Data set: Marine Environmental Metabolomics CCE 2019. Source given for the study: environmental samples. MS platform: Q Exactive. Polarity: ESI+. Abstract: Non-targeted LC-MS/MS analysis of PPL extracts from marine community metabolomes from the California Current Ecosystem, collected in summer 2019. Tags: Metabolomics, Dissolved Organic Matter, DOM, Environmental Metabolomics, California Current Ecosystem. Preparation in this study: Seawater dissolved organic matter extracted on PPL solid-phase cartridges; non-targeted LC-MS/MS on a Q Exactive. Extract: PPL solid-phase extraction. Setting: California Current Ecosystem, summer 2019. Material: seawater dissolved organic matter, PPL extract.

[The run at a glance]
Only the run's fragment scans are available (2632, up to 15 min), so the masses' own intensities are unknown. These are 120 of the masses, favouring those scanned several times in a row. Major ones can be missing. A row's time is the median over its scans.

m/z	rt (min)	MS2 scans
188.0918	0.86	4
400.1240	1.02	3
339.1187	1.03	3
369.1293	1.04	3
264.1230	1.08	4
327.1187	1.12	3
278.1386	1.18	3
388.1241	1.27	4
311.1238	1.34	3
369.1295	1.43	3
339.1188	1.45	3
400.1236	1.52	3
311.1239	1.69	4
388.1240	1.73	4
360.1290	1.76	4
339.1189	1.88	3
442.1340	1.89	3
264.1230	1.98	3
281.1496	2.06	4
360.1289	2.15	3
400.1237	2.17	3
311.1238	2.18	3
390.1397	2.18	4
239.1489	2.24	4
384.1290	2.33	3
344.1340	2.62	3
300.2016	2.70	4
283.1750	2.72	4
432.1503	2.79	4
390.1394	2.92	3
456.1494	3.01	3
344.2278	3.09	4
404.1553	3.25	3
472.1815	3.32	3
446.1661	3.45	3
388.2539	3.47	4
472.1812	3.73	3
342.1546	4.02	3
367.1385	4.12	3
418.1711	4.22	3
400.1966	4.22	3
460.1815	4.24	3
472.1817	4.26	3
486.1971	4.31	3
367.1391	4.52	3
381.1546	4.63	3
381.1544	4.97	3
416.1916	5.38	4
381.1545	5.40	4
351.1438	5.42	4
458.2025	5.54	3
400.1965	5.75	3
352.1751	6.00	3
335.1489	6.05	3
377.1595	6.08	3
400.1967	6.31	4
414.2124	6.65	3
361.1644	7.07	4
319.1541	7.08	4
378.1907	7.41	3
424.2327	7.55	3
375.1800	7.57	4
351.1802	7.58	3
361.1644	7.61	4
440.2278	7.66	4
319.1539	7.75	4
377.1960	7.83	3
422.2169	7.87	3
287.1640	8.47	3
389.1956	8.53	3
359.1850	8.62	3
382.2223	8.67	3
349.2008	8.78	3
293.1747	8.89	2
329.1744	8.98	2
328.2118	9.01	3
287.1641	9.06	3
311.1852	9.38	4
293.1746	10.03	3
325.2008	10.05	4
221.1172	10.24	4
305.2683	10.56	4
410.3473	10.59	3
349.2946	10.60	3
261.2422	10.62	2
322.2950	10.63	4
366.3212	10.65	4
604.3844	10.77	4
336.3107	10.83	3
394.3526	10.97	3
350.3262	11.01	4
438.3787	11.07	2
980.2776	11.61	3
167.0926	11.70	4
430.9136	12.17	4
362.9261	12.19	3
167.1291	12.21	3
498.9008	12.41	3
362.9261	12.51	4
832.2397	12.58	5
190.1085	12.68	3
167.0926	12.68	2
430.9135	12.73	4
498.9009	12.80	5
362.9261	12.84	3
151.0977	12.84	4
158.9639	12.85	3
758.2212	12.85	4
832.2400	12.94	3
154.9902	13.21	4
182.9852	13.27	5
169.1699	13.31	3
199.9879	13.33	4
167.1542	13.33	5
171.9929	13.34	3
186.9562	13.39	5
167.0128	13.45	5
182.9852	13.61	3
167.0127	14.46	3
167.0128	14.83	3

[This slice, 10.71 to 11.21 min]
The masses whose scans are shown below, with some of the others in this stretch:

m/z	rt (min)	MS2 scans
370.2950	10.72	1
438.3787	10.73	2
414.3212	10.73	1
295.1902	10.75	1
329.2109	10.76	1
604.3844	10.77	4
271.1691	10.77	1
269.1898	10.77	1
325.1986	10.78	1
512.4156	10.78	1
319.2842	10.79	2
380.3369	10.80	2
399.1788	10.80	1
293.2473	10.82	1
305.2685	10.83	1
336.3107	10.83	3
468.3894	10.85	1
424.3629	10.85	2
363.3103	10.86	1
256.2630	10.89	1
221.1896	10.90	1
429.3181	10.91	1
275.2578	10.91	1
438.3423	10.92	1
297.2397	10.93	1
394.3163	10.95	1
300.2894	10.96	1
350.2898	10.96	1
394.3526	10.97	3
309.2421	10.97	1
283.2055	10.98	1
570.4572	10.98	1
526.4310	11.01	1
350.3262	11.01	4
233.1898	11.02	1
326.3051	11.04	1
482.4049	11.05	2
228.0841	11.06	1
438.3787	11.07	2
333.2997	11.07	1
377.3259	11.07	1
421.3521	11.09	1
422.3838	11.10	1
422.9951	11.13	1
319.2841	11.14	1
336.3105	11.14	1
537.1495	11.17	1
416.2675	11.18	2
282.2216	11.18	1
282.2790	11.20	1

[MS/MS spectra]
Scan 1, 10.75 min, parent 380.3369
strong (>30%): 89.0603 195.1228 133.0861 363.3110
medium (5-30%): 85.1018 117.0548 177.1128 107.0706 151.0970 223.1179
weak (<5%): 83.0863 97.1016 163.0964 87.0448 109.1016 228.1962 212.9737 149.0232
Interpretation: Likely 3,6,9,12-Tetraoxatetracosan-1-ol, CCCCCCCCCCCCOCCOCCOCCOCCO or a close isomer (C20H42O5, [M+NH4]+). Estimated probability 0.82. Class: Organooxygen compounds.
Fragment ions:
m/z 363.3110 C20H43O5+ loss of NH3
m/z 195.1228 C8H19O5+
m/z 151.0970 C6H15O4+
m/z 117.0548 C5H9O3+
m/z 107.0706 C4H11O3+
m/z 85.1018 C6H13+

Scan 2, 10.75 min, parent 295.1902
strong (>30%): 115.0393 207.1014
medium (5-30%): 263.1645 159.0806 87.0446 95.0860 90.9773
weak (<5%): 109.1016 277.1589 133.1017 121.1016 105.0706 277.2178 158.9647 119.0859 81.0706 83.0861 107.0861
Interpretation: Ion C17H27O4+, likely [M+H]+ of C17H26O4; structure open. Estimated probability 0.74.
Fragment ions:
m/z 263.1645 C16H23O3+ loss of CH4O
m/z 207.1014 C12H15O3+ loss of C5H12O
m/z 159.0806 C11H11O+
m/z 115.0393 C5H7O3+
m/z 109.1016 C8H13+
m/z 95.0860 C7H11+
m/z 87.0446 C4H7O2+

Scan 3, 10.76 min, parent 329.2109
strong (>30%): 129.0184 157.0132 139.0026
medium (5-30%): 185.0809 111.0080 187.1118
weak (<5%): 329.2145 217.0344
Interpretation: Composition C21H29O3+; not identified further. A better scan would help confirm this. Much of the strong signal is not assigned to this ion.

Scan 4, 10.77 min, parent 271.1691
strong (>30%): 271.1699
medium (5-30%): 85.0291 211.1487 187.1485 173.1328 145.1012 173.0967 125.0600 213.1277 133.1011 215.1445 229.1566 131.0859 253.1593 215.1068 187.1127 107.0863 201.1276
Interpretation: Composition C18H23O2+; not identified further. Estimated probability 0.99.
Fragment ions:
m/z 271.1699 precursor
m/z 253.1593 C18H21O+ loss of H2O
m/z 215.1445 C15H19O+ loss of C3H4O
m/z 215.1068 C14H15O2+ loss of C4H8
m/z 213.1277 C15H17O+ loss of C3H6O
m/z 211.1487 C16H19+ loss of C2H4O2
m/z 201.1276 C14H17O+ loss of C4H6O
m/z 187.1485 C14H19+ loss of C4H4O2
m/z 187.1127 C13H15O+ loss of C5H8O
m/z 173.1328 C13H17+ loss of C5H6O2
m/z 173.0967 C12H13O+ loss of C6H10O
m/z 145.1012 C11H13+
m/z 133.1011 C10H13+
m/z 131.0859 C10H11+
m/z 125.0600 C7H9O2+
m/z 107.0863 C8H11+
m/z 85.0291 C4H5O2+

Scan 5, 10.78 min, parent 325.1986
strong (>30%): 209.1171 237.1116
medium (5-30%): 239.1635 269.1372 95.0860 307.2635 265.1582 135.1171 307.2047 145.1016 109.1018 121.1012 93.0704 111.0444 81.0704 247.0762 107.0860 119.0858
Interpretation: Composition C16H30NaO5+; not identified further. Another ion of the same compound would help confirm this.

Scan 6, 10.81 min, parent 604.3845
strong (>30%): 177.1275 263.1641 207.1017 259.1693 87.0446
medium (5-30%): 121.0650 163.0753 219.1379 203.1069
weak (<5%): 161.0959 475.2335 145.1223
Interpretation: Likely Cc1cc(CCC(=O)OCCOCCOCCOC(=O)CCc2cc(C)c(O)c(C(C)(C)C)c2)cc(C(C)(C)C)c1O (C34H50O8, [M+NH4]+). Estimated probability 0.83.
Fragment ions:
m/z 263.1641 C16H23O3+
m/z 259.1693 C17H23O2+
m/z 219.1379 C14H19O2+
m/z 207.1017 C12H15O3+
m/z 203.1069 C13H15O2+
m/z 177.1275 C12H17O+
m/z 163.0753 C10H11O2+
m/z 121.0650 C8H9O+
m/z 87.0446 C4H7O2+
Candidates for C34H50O8 [M+NH4]+, with the chance of each:
Cc1cc(CCC(=O)OCCOCCOCCOC(=O)CCc2cc(C)c(O)c(C(C)(C)C)c2)cc(C(C)(C)C)c1O (0.83)
something else (0.17)

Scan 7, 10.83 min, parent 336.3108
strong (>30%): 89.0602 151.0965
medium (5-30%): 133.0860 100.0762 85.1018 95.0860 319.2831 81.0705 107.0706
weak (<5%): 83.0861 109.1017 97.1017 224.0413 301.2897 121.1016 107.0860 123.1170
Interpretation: [M+NH4]+ of C18H38O4; a weak lead is Triethylene Glycol Monododecyl Ether, CCCCCCCCCCCCOCCOCCOCCO or something close to it. Estimated probability 0.69. Class: Organooxygen compounds.
Fragment ions:
m/z 151.0965 C6H15O4+
m/z 109.1017 C8H13+
m/z 107.0706 C4H11O3+
m/z 95.0860 C7H11+
m/z 85.1018 C6H13+
m/z 83.0861 C6H11+
m/z 81.0705 C6H9+

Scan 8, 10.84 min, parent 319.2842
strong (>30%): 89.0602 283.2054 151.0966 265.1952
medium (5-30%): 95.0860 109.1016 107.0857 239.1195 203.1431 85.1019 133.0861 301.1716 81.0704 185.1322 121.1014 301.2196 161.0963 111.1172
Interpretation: Appears at about the same time as scan 7, and the two masses fit one molecule, C18H38O4, as [M+NH4]+ there and [M+H]+ here. That would make the ion C18H39O4+.
Fragment ions:
m/z 151.0966 C6H15O4+
m/z 121.1014 C9H13+
m/z 111.1172 C8H15+
m/z 109.1016 C8H13+
m/z 107.0857 C8H11+
m/z 95.0860 C7H11+
m/z 85.1019 C6H13+
m/z 81.0704 C6H9+
Candidates for C18H38O4 [M+H]+, with the chance of each:
Triethylene Glycol Monododecyl Ether, CCCCCCCCCCCCOCCOCCOCCO (0.13)
2-[2-[2-(3-methylundecoxy)ethoxy]ethoxy]ethanol, CCCCCCCCC(C)CCOCCOCCOCCO (0.03)
something else (0.84)

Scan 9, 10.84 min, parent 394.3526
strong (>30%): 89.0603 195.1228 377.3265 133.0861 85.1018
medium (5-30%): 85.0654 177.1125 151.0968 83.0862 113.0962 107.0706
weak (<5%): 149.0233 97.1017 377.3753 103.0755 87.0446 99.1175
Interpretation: Ion C21H48NO5+, likely [M+NH4]+ of C21H44O5; structure open. Estimated probability 0.98. Class: Organooxygen compounds.
Fragment ions:
m/z 377.3265 C21H45O5+ loss of NH3
m/z 195.1228 C8H19O5+
m/z 151.0968 C6H15O4+
m/z 113.0962 C7H13O+
m/z 107.0706 C4H11O3+
m/z 85.1018 C6H13+
m/z 85.0654 C5H9O+
m/z 83.0862 C6H11+
Candidates for C21H44O5 [M+NH4]+, with the chance of each:
2-[2-[2-(2-tridecoxyethoxy)ethoxy]ethoxy]ethanol, CCCCCCCCCCCCCOCCOCCOCCOCCO (0.39)
2-[2-[2-[2-(11-methyldodecoxy)ethoxy]ethoxy]ethoxy]ethanol, CC(C)CCCCCCCCCCOCCOCCOCCOCCO (0.11)
CCCCCCCCCC(C)CCOCCOCCOCCOCCO (in silico) (0.03)
something else (0.47)

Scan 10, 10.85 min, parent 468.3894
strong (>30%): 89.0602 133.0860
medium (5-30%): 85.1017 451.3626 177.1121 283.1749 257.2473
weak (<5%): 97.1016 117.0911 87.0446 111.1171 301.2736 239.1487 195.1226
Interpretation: Ion C24H54NO7+, likely [M+NH4]+ of C24H50O7; structure open. Estimated probability 0.82. Class: Organooxygen compounds.
Fragment ions:
m/z 451.3626 C24H51O7+ loss of NH3
m/z 283.1749 C12H27O7+
m/z 257.2473 C16H33O2+
m/z 85.1017 C6H13+
Candidates for C24H50O7 [M+NH4]+, with the chance of each:
Hexaethylene glycol monododecyl ether, CCCCCCCCCCCCOCCOCCOCCOCCOCCOCCO (0.38)
CCCCCCCCCCC(C)OCCOCCOCCOCCOCCOCCO (in silico) (0.05)
something else (0.57)

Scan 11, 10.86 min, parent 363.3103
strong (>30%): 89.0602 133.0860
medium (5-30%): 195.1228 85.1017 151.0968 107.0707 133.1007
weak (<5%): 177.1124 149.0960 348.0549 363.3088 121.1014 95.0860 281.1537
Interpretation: Elutes with scan 1, and the two masses fit one molecule, C20H42O5, as [M+NH4]+ there and [M+H]+ here. [M+H]+ of C20H42O5; a weak lead is 3,6,9,12-Tetraoxatetracosan-1-ol, CCCCCCCCCCCCOCCOCCOCCOCCO or something close to it. Estimated probability 0.58.
Fragment ions:
m/z 363.3088 precursor
m/z 195.1228 C8H19O5+
m/z 151.0968 C6H15O4+
m/z 149.0960 C10H13O+
m/z 133.1007 C10H13+
m/z 107.0707 C4H11O3+
m/z 85.1017 C6H13+
Candidates for C20H42O5 [M+H]+, with the chance of each:
3,6,9,12-Tetraoxatetracosan-1-ol, CCCCCCCCCCCCOCCOCCOCCOCCO (0.30)
2-[2-[2-[2-(3-methylundecoxy)ethoxy]ethoxy]ethoxy]ethanol, CCCCCCCCC(C)CCOCCOCCOCCOCCO (0.03)
something else (0.67)

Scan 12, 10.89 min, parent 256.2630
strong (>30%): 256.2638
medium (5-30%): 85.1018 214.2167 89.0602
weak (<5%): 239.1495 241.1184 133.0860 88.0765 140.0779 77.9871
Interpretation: Composition C16H34NO+; not identified further. A better scan would help confirm this. Estimated probability 0.97.
Fragment ions:
m/z 256.2638 precursor
m/z 214.2167 C13H28NO+ loss of C3H6
m/z 88.0765 C4H10NO+
m/z 85.1018 C6H13+

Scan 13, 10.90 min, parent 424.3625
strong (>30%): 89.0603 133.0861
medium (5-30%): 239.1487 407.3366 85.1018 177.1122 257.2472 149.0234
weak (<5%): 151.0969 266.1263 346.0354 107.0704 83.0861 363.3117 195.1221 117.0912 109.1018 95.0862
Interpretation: Likely Laureth-5, CCCCCCCCCCCCOCCOCCOCCOCCOCCO or a close isomer (C22H46O6, [M+NH4]+). Estimated probability 0.81.
Fragment ions:
m/z 407.3366 C22H47O6+ loss of NH3
m/z 239.1487 C10H23O6+
m/z 151.0969 C6H15O4+
m/z 85.1018 C6H13+

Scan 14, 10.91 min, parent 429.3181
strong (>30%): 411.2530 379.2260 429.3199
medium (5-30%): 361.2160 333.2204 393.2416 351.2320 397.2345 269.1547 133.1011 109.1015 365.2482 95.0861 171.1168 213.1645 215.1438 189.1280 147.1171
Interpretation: Appears at about the same time as scan 13, and together they fit one molecule, C22H46O6, as [M+NH4]+ there and [M+Na]+ here. That would make the ion C22H46NaO6+.

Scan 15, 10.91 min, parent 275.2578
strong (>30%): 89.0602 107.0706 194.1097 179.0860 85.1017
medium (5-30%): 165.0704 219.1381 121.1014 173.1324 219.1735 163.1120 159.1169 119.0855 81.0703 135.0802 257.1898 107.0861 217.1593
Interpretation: [M+H]+ of C16H34O3; a weak lead is 2-(2-dodecoxyethoxy)ethanol, CCCCCCCCCCCCOCCOCCO or something close to it. Estimated probability 0.54.
Fragment ions:
m/z 121.1014 C9H13+
m/z 107.0861 C8H11+
m/z 107.0706 C4H11O3+
m/z 85.1017 C6H13+
m/z 81.0703 C6H9+

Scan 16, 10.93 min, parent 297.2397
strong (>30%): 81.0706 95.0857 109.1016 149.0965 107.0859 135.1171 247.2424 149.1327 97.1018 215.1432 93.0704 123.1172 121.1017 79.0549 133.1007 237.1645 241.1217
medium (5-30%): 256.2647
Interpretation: Comes out with scan 15, and the two masses fit one molecule, C16H34O3, as [M+H]+ there and [M+Na]+ here. [M+Na]+ of C16H34O3; a weak lead is 2-(2-dodecoxyethoxy)ethanol, CCCCCCCCCCCCOCCOCCO or something close to it. Another ion of the same compound would help confirm this. Estimated probability 0.52.
Fragment ions:
m/z 149.1327 C11H17+
m/z 135.1171 C10H15+
m/z 123.1172 C9H15+
m/z 121.1017 C9H13+
m/z 109.1016 C8H13+
m/z 107.0859 C8H11+
m/z 97.1018 C7H13+
m/z 95.0857 C7H11+
m/z 93.0704 C7H9+
m/z 81.0706 C6H9+
m/z 79.0549 C6H7+

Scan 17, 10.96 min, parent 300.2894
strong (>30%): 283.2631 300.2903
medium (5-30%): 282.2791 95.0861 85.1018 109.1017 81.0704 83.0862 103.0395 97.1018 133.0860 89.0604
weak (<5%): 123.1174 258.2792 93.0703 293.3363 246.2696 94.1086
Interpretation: Likely Palmitoylethanolamide, CCCCCCCCCCCCCCCC(=O)NCCO or a close isomer (C18H37NO2, [M+H]+). Estimated probability 0.75.
Fragment ions:
m/z 300.2903 precursor
m/z 283.2631 C18H35O2+ loss of NH3
m/z 282.2791 C18H36NO+ loss of H2O
m/z 123.1174 C9H15+
m/z 109.1017 C8H13+
m/z 97.1018 C7H13+
m/z 95.0861 C7H11+
m/z 85.1018 C6H13+
m/z 83.0862 C6H11+
m/z 81.0704 C6H9+

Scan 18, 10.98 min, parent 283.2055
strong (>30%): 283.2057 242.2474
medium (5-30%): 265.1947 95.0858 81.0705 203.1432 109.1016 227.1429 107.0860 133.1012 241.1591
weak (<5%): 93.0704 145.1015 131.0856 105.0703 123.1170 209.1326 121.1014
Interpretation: Composition C20H27O+; not identified further. Estimated probability 1.00.
Fragment ions:
m/z 283.2057 precursor
m/z 241.1591 C17H21O+ loss of C3H6
m/z 227.1429 C16H19O+ loss of C4H8
m/z 209.1326 C16H17+ loss of C4H10O
m/z 203.1432 C14H19O+ loss of C6H8
m/z 145.1015 C11H13+
m/z 133.1012 C10H13+
m/z 131.0856 C10H11+
m/z 123.1170 C9H15+
m/z 121.1014 C9H13+
m/z 109.1016 C8H13+
m/z 107.0860 C8H11+
m/z 105.0703 C8H9+
m/z 95.0858 C7H11+
m/z 93.0704 C7H9+
m/z 81.0705 C6H9+

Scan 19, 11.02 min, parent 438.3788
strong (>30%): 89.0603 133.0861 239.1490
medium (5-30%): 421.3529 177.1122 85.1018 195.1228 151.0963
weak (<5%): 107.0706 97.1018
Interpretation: Ion C23H52NO6+, likely [M+NH4]+ of C23H48O6; structure open. Estimated probability 0.98.
Fragment ions:
m/z 421.3529 C23H49O6+ loss of NH3
m/z 239.1490 C10H23O6+
m/z 195.1228 C8H19O5+
m/z 151.0963 C6H15O4+
m/z 85.1018 C6H13+

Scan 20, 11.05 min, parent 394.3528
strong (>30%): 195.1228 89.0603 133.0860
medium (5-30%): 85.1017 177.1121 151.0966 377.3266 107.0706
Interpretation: Ion C21H48NO5+, likely [M+NH4]+ of C21H44O5; structure open. Estimated probability 0.98.
Fragment ions:
m/z 377.3266 C21H45O5+ loss of NH3
m/z 195.1228 C8H19O5+
m/z 151.0966 C6H15O4+
m/z 107.0706 C4H11O3+
m/z 85.1017 C6H13+
Candidates for C21H44O5 [M+NH4]+, with the chance of each:
2-[2-[2-(2-tridecoxyethoxy)ethoxy]ethoxy]ethanol, CCCCCCCCCCCCCOCCOCCOCCOCCO (0.13)
2-[2-[2-(2-tridecan-7-yloxyethoxy)ethoxy]ethoxy]ethanol, CCCCCCC(CCCCCC)OCCOCCOCCOCCO (0.06)
CCCCCCCCCCCC(C)OCCOCCOCCOCCO (in silico) (0.04)
something else (0.77)

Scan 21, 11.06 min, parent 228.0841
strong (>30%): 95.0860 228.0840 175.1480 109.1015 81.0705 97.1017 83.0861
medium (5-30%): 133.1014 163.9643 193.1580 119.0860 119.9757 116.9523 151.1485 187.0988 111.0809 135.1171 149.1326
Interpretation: No confident formula. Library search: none.

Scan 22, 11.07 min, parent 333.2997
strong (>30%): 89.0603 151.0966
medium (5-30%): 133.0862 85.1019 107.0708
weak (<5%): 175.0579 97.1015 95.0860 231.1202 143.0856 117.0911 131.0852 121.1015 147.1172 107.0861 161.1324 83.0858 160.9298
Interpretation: [M+H]+ of C19H40O4; a weak lead is 2-[2-(2-tridecoxyethoxy)ethoxy]ethanol, CCCCCCCCCCCCCOCCOCCOCCO or something close to it. Estimated probability 0.52.
Fragment ions:
m/z 151.0966 C6H15O4+
m/z 107.0708 C4H11O3+
m/z 85.1019 C6H13+

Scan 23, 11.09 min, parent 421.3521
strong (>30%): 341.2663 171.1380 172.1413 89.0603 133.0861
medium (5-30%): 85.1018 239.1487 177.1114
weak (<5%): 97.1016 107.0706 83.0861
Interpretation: Comes out with scan 19, and the two masses fit one molecule, C23H48O6, as [M+NH4]+ there and [M+H]+ here. So this ion is probably C23H49O6+.
Fragment ions:
m/z 239.1487 C10H23O6+
m/z 171.1380 C10H19O2+
m/z 97.1016 C7H13+
m/z 85.1018 C6H13+
Candidates for C23H48O6 [M+H]+, with the chance of each:
2-[2-[2-[2-(2-tridecoxyethoxy)ethoxy]ethoxy]ethoxy]ethanol, CCCCCCCCCCCCCOCCOCCOCCOCCOCCO (0.11)
something else (0.89)

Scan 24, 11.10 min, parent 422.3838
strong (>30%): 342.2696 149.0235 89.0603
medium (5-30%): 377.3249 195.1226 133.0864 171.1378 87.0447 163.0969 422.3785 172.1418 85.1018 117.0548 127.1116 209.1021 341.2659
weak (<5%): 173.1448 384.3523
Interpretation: Ion formula probably C23H52NO5+.

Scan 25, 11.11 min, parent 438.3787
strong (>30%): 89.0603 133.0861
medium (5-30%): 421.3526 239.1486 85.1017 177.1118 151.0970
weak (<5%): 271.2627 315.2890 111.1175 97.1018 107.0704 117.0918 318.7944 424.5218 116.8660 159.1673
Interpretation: Ion C23H52NO6+, likely [M+NH4]+ of C23H48O6; structure open. Estimated probability 0.98. Class: Organooxygen compounds.
Fragment ions:
m/z 421.3526 C23H49O6+ loss of NH3
m/z 239.1486 C10H23O6+
m/z 151.0970 C6H15O4+
m/z 85.1017 C6H13+

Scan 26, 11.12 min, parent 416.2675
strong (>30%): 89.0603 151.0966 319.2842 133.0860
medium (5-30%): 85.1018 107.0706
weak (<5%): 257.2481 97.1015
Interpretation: Likely 2-[2-(2-dodecoxyethoxy)ethoxy]ethyl hydrogen sulfate, CCCCCCCCCCCCOCCOCCOCCOS(=O)(=O)O or a close isomer (C18H38O7S, [M+NH4]+). Estimated probability 0.70.
Fragment ions:
m/z 319.2842 C18H39O4+ loss of H3NO3S
m/z 151.0966 C6H15O4+
m/z 133.0860 C6H13O3+
m/z 107.0706 C4H11O3+
m/z 89.0603 C4H9O2+
m/z 85.1018 C6H13+

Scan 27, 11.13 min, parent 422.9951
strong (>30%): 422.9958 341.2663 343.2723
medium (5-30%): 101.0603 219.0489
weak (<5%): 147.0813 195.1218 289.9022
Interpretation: Ion formula probably C16H11N2O8S2+.

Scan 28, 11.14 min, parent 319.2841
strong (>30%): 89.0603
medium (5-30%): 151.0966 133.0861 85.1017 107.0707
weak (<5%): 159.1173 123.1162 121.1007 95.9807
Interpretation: Formula C18H38O4, ion [M+H]+. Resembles Triethylene Glycol Monododecyl Ether (CCCCCCCCCCCCOCCOCCOCCO) but not peak for peak; possibly an isomer. Chain isomers are possible.
Fragment ions:
m/z 151.0966 C6H15O4+
m/z 107.0707 C4H11O3+
m/z 85.1017 C6H13+

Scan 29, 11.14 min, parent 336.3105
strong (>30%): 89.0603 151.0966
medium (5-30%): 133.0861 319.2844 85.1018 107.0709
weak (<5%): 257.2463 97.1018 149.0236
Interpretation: Comes out with scan 28, and together they fit one molecule, C18H38O4, as [M+H]+ there and [M+NH4]+ here. Likely Triethylene Glycol Monododecyl Ether, CCCCCCCCCCCCOCCOCCOCCO or a close isomer (C18H38O4, [M+NH4]+). Estimated probability 0.72. Class: Organooxygen compounds.
Fragment ions:
m/z 319.2844 C18H39O4+ loss of NH3
m/z 151.0966 C6H15O4+
m/z 107.0709 C4H11O3+
m/z 85.1018 C6H13+

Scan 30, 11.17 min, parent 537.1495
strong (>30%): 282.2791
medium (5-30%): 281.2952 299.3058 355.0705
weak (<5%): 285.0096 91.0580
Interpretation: Reads as siloxane background ion. A better scan would help confirm this. Estimated probability 0.93.

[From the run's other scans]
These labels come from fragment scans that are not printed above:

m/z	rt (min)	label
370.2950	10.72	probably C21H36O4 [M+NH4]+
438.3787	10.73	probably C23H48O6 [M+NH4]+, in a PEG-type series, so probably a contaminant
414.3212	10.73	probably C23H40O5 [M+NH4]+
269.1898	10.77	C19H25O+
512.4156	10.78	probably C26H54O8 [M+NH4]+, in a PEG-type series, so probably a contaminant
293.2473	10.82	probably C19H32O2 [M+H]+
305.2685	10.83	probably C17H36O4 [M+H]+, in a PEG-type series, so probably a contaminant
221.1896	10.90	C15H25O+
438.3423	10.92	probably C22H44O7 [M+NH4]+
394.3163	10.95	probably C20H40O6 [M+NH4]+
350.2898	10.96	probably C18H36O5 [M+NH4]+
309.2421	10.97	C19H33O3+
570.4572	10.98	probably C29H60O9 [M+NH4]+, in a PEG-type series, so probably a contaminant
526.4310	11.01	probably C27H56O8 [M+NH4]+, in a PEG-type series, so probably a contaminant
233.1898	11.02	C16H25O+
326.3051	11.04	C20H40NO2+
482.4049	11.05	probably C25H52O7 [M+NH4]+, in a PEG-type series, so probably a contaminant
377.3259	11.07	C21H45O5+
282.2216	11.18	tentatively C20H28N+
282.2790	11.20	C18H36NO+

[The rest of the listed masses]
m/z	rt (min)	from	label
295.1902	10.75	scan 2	probably C17H26O4 [M+H]+
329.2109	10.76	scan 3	probably C21H29O3+ (the spectrum may be mixed)
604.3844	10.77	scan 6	likely Cc1cc(CCC(=O)OCCOCCOCCOC(=O)CCc2cc(C)c(O)c(C(C)(C)C)c2)cc(C(C)(C)C)c1O, C34H50O8 [M+NH4]+, usually a lab contaminant
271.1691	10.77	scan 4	C18H23O2+
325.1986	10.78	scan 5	probably C16H30NaO5+
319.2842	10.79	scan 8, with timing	probably [M+H]+ of the molecule that gives 336.3107 (tentatively Triethylene Glycol Monododecyl Ether or an isomer), usually a lab contaminant
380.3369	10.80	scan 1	likely 3,6,9,12-Tetraoxatetracosan-1-ol or an isomer, C20H42O5 [M+NH4]+, usually a lab contaminant
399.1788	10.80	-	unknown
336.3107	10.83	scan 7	tentatively Triethylene Glycol Monododecyl Ether or an isomer, C18H38O4 [M+NH4]+, usually a lab contaminant
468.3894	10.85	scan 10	probably C24H50O7 [M+NH4]+, in a PEG-type series, so probably a contaminant
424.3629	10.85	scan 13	likely Laureth-5 or an isomer, C22H46O6 [M+NH4]+, usually a lab contaminant
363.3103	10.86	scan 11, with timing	probably [M+H]+ of the molecule that gives 380.3369 (likely 3,6,9,12-Tetraoxatetracosan-1-ol or an isomer), usually a lab contaminant
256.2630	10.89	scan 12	probably C16H34NO+
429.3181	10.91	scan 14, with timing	probably [M+Na]+ of the molecule that gives 424.3629 (likely Laureth-5 or an isomer), usually a lab contaminant
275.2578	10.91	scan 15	tentatively 2-(2-dodecoxyethoxy)ethanol or an isomer, C16H34O3 [M+H]+, usually a lab contaminant
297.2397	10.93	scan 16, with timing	probably [M+Na]+ of the molecule that gives 275.2578 (tentatively 2-(2-dodecoxyethoxy)ethanol or an isomer), usually a lab contaminant
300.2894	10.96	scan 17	likely Palmitoylethanolamide or an isomer, C18H37NO2 [M+H]+
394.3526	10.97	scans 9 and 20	probably C21H44O5 [M+NH4]+, in a PEG-type series, so probably a contaminant
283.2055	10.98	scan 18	C20H27O+
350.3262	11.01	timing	probably [M+NH4]+ of the molecule that gives 333.2997 (tentatively 2-[2-(2-tridecoxyethoxy)ethoxy]ethanol or an isomer), usually a lab contaminant
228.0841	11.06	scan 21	unknown
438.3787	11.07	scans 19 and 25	probably C23H48O6 [M+NH4]+, in a PEG-type series, so probably a contaminant
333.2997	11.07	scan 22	tentatively 2-[2-(2-tridecoxyethoxy)ethoxy]ethanol or an isomer, C19H40O4 [M+H]+, usually a lab contaminant
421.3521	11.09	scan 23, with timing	probably [M+H]+ of the molecule that gives 438.3787 (C23H48O6), in a PEG-type series, so probably a contaminant
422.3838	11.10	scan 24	tentatively C23H52NO5+
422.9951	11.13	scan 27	tentatively C16H11N2O8S2+
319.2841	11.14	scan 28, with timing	probably [M+H]+ of the molecule that gives 336.3105 (likely Triethylene Glycol Monododecyl Ether or an isomer), usually a lab contaminant
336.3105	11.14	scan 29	likely Triethylene Glycol Monododecyl Ether or an isomer, C18H38O4 [M+NH4]+, usually a lab contaminant
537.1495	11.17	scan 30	probably a siloxane background ion
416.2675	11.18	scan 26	likely 2-[2-(2-dodecoxyethoxy)ethoxy]ethyl hydrogen sulfate or an isomer, C18H38O7S [M+NH4]+, usually a lab contaminant

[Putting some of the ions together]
- At 10.80 min, 2 masses probably come from one molecule, likely 3,6,9,12-Tetraoxatetracosan-1-ol or an isomer (C20H42O5), usually a lab contaminant: 380.3369 [M+NH4]+ and 363.3103 [M+H]+.
- At 10.83 min, 2 masses probably come from one molecule, tentatively Triethylene Glycol Monododecyl Ether or an isomer (C18H38O4), usually a lab contaminant: 336.3107 [M+NH4]+ and 319.2842 [M+H]+.
- At 10.85 min, 2 masses probably come from one molecule, likely Laureth-5 or an isomer (C22H46O6), usually a lab contaminant: 424.3629 [M+NH4]+ and 429.3181 [M+Na]+.
- At 10.91 min, 2 masses probably come from one molecule, tentatively 2-(2-dodecoxyethoxy)ethanol or an isomer (C16H34O3), usually a lab contaminant: 275.2578 [M+H]+ and 297.2397 [M+Na]+.
- At 11.07 min, 2 masses probably come from one molecule, C23H48O6, in a PEG-type series, so probably a contaminant: 438.3787 [M+NH4]+ and 421.3521 [M+H]+.
- At 11.07 min, 2 masses probably come from one molecule, tentatively 2-[2-(2-tridecoxyethoxy)ethoxy]ethanol or an isomer (C19H40O4), usually a lab contaminant: 333.2997 [M+H]+ and 350.3262 [M+NH4]+.
- At 11.14 min, 2 masses probably come from one molecule, likely Triethylene Glycol Monododecyl Ether or an isomer (C18H38O4), usually a lab contaminant: 336.3105 [M+NH4]+ and 319.2841 [M+H]+.